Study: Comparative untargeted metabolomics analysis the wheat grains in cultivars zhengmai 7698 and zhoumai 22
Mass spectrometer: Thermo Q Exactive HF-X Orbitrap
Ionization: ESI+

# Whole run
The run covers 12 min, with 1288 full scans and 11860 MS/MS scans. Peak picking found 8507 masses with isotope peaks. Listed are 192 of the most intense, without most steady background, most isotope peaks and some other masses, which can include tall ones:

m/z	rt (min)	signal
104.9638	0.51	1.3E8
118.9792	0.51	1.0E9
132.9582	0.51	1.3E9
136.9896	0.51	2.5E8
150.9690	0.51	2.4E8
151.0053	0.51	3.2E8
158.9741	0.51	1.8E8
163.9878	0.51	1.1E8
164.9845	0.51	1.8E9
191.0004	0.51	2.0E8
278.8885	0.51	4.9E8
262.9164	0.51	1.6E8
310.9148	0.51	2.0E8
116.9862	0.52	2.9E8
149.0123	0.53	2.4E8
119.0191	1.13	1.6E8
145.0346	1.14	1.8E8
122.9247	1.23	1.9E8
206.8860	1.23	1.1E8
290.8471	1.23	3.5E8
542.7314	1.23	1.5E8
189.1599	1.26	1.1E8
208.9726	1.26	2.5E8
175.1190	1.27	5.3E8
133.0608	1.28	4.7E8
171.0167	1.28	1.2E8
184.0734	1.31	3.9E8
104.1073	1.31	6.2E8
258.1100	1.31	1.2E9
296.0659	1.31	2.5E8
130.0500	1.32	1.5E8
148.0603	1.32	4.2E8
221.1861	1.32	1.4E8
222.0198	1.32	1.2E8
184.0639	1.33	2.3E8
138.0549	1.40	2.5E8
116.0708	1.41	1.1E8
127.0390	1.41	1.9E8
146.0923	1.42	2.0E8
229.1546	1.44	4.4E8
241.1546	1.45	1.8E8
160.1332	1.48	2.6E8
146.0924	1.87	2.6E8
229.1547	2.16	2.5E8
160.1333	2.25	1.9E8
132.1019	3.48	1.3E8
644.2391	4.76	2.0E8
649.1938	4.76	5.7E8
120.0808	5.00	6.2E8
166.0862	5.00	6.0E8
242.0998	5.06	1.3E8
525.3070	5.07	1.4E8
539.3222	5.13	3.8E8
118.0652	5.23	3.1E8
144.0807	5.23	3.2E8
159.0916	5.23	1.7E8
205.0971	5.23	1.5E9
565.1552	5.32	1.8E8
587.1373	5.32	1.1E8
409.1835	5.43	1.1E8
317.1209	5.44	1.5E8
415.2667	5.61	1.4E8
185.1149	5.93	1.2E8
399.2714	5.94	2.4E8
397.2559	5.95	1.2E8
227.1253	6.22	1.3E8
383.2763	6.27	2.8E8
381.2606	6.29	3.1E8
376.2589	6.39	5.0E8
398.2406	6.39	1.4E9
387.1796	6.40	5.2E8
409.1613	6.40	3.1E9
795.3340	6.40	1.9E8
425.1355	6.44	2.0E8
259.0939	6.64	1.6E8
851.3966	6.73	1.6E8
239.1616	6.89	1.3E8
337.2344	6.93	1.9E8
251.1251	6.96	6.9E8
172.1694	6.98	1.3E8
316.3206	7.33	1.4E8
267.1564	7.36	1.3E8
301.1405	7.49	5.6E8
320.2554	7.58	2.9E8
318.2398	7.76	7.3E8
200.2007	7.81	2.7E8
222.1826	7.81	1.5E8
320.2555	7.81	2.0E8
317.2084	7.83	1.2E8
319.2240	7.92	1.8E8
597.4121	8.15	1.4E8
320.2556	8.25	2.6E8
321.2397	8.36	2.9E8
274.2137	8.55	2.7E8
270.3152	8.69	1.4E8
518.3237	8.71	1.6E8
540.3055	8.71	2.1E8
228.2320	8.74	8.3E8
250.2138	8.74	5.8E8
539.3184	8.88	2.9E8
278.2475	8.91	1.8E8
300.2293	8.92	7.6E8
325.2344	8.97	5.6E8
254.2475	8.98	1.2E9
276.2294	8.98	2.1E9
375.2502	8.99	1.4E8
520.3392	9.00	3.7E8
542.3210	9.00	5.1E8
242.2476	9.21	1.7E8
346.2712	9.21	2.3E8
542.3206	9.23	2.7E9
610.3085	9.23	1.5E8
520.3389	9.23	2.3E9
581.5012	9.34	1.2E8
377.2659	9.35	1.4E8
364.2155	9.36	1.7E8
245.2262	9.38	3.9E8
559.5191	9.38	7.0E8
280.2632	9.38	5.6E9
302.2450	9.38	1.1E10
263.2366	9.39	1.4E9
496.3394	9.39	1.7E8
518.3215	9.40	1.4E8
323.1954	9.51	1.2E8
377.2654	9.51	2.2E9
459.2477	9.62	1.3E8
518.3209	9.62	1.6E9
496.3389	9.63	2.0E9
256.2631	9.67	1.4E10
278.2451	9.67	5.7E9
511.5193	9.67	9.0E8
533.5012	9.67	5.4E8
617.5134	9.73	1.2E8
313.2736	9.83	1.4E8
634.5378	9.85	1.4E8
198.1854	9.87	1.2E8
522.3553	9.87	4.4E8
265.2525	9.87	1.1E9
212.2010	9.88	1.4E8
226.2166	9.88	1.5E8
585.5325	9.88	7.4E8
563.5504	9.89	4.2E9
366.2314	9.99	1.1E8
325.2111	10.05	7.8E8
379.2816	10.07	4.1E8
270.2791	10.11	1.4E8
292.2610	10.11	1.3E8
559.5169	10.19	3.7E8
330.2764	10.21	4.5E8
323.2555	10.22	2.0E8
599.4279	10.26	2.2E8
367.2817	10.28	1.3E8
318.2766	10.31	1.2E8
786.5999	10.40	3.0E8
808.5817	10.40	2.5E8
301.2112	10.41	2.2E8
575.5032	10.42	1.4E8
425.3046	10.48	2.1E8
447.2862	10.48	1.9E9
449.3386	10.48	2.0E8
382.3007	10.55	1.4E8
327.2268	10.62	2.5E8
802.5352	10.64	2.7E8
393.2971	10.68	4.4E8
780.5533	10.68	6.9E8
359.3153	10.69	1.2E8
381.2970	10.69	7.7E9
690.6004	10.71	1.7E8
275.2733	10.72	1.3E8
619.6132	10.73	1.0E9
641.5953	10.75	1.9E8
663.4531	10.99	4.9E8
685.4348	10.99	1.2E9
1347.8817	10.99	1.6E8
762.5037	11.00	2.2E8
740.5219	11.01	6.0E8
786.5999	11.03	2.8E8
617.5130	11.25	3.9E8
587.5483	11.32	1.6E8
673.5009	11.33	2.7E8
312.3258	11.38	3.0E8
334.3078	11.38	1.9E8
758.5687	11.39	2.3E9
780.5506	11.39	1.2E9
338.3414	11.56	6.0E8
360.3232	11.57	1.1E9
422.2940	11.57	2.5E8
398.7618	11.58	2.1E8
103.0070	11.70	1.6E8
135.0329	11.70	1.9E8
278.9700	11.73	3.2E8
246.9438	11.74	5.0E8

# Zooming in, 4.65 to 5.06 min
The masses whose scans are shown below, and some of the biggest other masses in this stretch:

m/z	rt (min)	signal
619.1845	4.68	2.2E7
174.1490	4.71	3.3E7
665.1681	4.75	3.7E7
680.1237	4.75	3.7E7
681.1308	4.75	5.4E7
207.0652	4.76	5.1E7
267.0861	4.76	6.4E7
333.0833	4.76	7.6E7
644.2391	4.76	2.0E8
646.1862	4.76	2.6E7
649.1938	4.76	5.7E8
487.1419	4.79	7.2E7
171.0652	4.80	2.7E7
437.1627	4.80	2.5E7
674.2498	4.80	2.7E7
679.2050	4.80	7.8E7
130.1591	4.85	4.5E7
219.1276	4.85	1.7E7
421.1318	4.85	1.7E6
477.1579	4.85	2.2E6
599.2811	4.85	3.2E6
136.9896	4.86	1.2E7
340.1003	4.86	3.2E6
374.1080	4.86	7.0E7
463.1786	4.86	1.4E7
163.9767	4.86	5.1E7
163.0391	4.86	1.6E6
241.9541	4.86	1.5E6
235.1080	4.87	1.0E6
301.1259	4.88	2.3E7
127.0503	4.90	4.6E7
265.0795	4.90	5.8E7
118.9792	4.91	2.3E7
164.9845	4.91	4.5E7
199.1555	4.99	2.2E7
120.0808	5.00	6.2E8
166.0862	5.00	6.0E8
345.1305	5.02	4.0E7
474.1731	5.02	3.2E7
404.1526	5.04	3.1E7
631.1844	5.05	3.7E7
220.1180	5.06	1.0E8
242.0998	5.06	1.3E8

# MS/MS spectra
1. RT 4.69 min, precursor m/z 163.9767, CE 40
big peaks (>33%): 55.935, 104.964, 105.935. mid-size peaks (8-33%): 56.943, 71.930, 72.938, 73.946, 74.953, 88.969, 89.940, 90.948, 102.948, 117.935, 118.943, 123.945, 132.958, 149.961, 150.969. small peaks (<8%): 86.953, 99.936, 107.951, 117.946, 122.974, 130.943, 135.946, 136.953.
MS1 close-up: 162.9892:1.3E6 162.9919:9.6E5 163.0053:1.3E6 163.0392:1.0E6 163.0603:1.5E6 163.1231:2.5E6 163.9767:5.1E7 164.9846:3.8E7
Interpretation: Likely inorganic or metal-containing ion.

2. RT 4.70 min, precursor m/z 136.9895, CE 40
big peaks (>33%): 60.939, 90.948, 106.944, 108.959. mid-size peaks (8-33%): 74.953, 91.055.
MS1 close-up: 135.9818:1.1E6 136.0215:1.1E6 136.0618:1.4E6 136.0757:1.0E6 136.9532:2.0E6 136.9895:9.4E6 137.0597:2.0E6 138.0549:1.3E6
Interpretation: Likely inorganic or metal-containing ion.

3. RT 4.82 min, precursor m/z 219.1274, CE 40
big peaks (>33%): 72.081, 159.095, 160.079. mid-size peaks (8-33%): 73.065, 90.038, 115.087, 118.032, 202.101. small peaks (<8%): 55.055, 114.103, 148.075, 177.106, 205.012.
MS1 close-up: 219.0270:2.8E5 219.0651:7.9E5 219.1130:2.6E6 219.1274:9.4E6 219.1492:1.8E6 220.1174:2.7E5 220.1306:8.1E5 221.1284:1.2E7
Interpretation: Precursor loses NH3 to 202.101. Formula candidates: C8H19N4OS+ 0.58. If right, neutral C8H18N4OS, [M+H]+. Assuming C8H19N4OS+: fragments: 202.101 C8H16N3OS+, 177.106 C7H17N2OS+, 160.079 C7H14NOS+, 159.095 C7H15N2S+, 118.032 C4H8NOS+, 115.087 C5H11N2O+, 114.103 C5H12N3+, 90.038 C3H8NS+, 73.065 C4H9O+, 72.081 C4H10N+, 55.055 C4H7+.

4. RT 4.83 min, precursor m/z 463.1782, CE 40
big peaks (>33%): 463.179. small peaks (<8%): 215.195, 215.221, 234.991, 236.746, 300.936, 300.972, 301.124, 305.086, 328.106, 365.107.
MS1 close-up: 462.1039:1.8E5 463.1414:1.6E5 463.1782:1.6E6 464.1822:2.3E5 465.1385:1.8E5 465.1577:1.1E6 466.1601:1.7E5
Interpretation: Best ion formula, uncertain: C18H32NaO12+.

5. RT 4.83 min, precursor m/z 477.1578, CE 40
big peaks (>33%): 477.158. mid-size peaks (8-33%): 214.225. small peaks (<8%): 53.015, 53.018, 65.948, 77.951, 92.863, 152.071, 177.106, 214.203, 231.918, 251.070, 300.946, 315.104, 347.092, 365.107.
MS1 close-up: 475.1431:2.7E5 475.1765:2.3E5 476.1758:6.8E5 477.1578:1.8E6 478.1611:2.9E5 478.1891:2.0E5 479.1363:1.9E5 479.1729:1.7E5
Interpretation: Best ion formula, uncertain: C18H30NaO13+.

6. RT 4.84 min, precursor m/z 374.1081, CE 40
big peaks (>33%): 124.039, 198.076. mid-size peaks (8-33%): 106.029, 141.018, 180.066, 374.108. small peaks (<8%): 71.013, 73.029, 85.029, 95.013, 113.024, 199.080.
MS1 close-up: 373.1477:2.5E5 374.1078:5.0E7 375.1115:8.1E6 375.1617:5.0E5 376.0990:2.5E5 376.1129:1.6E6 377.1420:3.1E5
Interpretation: Ion formula C15H20NO10+; adduct and structure open. Class: Organooxygen compounds.
Peak assignments:
  m/z 73.029 C3H5O2+
  m/z 85.029 C4H5O2+
  m/z 106.029 C6H4NO+
  m/z 113.024 C5H5O3+
  m/z 124.039 C6H6NO2+
  m/z 141.018 C6H5O4+
  m/z 180.066 C9H10NO3+
  m/z 198.076 C9H12NO4+
  m/z 374.108 C15H20NO10+ (precursor)

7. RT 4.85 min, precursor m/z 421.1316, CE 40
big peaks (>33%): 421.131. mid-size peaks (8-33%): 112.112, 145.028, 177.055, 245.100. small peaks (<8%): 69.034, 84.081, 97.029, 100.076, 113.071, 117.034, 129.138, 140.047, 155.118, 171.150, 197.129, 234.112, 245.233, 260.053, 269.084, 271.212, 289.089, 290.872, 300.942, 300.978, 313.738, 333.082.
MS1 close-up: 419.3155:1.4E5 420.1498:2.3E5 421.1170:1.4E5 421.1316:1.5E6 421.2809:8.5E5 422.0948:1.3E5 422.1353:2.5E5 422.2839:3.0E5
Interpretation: Precursor loses C6H8O6 to 245.100. Small ions: 171.150 C9H19N2O+, 155.118 C8H15N2O+, 129.138 C7H17N2+, 113.071 C5H9N2O+, 112.112 C7H14N+, 100.076 C5H10NO+, 97.029 C5H5O2+, 84.081 C5H10N+, 69.034 C4H5O+. Often a marker: 84.081 (lysine or pipecolate immonium); isomers are possible. Formula candidates: C13H21N6O10+ 0.17.

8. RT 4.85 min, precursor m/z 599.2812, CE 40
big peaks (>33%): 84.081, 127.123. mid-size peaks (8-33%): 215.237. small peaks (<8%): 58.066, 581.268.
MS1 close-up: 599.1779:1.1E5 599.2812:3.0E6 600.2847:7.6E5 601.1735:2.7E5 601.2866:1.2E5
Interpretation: Small ions: 127.123 C7H15N2+, 84.081 C5H10N+. Often a marker: 84.081 (lysine or pipecolate immonium); isomers are possible.

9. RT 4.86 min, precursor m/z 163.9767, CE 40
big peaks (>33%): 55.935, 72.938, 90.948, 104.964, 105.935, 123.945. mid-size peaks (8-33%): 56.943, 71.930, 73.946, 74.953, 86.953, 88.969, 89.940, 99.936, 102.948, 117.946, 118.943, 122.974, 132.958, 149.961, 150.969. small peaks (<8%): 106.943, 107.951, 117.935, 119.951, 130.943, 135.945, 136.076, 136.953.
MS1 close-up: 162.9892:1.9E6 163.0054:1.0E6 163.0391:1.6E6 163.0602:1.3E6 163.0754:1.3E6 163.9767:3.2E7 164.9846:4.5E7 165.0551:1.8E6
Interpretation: Likely inorganic or metal-containing ion.

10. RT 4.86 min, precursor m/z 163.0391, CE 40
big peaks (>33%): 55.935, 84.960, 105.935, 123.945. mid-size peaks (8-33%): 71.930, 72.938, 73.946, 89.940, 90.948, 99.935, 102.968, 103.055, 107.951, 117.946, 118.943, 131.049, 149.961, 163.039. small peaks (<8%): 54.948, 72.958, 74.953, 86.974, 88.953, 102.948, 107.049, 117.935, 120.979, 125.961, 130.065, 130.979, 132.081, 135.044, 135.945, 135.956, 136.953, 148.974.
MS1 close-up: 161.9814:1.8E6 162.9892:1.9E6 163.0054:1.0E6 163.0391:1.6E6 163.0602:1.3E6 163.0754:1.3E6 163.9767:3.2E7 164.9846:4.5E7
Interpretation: Likely inorganic or metal-containing ion. This scan alone may not settle the call. The spectrum may be mixed.

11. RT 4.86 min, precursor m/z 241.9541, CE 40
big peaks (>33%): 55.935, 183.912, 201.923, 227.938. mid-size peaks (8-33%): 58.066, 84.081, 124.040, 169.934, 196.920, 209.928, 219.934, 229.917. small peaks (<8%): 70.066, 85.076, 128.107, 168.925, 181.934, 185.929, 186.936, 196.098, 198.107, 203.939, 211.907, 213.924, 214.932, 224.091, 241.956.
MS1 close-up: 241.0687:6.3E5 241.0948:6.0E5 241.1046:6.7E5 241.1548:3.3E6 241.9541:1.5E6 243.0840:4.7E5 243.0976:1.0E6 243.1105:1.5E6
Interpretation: Likely inorganic or metal-containing ion.

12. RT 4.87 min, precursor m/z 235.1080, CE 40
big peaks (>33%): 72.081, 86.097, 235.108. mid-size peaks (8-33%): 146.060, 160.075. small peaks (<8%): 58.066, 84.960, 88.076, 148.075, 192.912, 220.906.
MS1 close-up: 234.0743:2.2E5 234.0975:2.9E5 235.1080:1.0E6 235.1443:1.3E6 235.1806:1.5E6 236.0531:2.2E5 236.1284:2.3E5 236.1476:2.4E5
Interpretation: Ion formula C12H15N2O3+; adduct and structure open. This scan alone may not settle the call. The spectrum may be mixed.

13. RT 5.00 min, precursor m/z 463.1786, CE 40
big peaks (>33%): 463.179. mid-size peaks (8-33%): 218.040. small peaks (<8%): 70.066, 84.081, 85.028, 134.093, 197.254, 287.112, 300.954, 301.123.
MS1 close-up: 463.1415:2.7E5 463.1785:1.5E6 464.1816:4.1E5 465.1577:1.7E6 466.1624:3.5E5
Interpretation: Small ions: 85.028 C4H5O2+, 84.081 C5H10N+, 70.066 C4H8N+. Often a marker: 70.066 (proline immonium); isomers are possible.

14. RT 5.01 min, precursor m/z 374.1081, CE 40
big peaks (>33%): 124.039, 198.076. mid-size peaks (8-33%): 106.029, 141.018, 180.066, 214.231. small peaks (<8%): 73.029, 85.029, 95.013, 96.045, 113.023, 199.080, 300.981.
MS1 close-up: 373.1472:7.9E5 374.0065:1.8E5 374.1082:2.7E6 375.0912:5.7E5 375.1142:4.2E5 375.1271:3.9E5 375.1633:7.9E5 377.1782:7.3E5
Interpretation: Ion formula C15H20NO10+; adduct and structure open.
Peak assignments:
  m/z 85.029 C4H5O2+
  m/z 106.029 C6H4NO+
  m/z 124.039 C6H6NO2+
  m/z 141.018 C6H5O4+
  m/z 180.066 C9H10NO3+
  m/z 198.076 C9H12NO4+

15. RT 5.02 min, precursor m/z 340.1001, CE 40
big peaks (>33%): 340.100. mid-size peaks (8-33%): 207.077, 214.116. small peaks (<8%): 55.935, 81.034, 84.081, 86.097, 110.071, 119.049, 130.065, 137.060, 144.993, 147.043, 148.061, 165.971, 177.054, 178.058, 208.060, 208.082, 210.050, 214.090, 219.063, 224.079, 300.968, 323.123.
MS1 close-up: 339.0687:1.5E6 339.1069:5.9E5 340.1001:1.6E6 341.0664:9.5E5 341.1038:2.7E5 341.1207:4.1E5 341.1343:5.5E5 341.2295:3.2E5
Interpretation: Small ions: 130.065 C9H8N+, 110.071 C5H8N3+, 86.097 C5H12N+, 84.081 C5H10N+, 81.034 C5H5O+.

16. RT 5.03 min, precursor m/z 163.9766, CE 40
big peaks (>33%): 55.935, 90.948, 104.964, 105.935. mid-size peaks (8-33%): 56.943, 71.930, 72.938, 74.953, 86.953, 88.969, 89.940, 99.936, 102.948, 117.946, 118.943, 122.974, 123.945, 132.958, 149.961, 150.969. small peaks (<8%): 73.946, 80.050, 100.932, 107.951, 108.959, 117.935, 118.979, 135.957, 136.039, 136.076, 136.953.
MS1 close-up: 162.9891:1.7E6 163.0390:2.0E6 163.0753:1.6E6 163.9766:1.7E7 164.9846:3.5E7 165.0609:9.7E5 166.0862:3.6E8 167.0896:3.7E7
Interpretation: Likely inorganic or metal-containing ion.

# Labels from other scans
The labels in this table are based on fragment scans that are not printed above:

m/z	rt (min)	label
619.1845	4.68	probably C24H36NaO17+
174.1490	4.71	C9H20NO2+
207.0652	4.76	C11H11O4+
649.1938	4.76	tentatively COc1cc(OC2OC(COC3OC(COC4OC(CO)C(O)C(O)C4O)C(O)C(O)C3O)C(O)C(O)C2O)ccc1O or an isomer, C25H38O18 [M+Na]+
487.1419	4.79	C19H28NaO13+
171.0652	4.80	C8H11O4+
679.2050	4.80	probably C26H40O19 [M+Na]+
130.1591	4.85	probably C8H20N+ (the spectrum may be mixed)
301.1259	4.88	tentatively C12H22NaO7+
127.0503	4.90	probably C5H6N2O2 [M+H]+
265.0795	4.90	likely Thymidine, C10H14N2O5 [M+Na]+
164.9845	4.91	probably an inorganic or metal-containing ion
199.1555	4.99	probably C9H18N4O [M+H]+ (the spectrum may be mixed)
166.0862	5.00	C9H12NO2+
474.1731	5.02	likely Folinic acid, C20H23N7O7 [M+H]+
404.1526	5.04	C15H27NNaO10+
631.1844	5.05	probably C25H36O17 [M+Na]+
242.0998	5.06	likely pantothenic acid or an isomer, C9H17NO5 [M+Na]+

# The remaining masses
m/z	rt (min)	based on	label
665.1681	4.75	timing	probably [M+K]+ of the molecule that gives 649.1938 (C25H38O18)
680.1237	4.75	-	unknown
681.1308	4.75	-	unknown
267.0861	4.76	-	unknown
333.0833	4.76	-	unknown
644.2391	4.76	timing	probably [M+NH4]+ of the molecule that gives 649.1938 (C25H38O18)
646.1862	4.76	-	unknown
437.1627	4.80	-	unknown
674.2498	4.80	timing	probably [M+NH4]+ of the molecule that gives 679.2050 (C26H40O19)
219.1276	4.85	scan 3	unknown
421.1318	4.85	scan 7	unknown
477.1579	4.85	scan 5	tentatively C18H30NaO13+
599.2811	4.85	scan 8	unknown
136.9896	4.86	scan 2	probably an inorganic or metal-containing ion
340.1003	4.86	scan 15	unknown
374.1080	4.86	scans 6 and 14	C15H20NO10+
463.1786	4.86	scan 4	tentatively C18H32NaO12+
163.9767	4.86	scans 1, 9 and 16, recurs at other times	probably an inorganic or metal-containing ion (perhaps background, or a peak's tail)
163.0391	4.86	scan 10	probably an inorganic or metal-containing ion
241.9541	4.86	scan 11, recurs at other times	probably an inorganic or metal-containing ion (perhaps background, or a peak's tail)
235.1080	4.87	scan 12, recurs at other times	probably C12H15N2O3+ (the spectrum may be mixed) (perhaps background, or a peak's tail)
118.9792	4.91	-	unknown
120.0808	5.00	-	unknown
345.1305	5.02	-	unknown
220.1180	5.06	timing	probably [M+H]+ of the molecule that gives 242.0998 (likely pantothenic acid or an isomer)

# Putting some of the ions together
- At 4.76 min, 3 masses probably come from one molecule, tentatively COc1cc(OC2OC(COC3OC(COC4OC(CO)C(O)C(O)C4O)C(O)C(O)C3O)C(O)C(O)C2O)ccc1O or an isomer (C25H38O18): 649.1938 [M+Na]+, 644.2391 [M+NH4]+ and 665.1681 [M+K]+.
- At 4.80 min, 2 masses probably come from one molecule, C26H40O19: 679.2050 [M+Na]+ and 674.2498 [M+NH4]+.
- At 5.06 min, 2 masses probably come from one molecule, likely pantothenic acid or an isomer (C9H17NO5): 242.0998 [M+Na]+ and 220.1180 [M+H]+.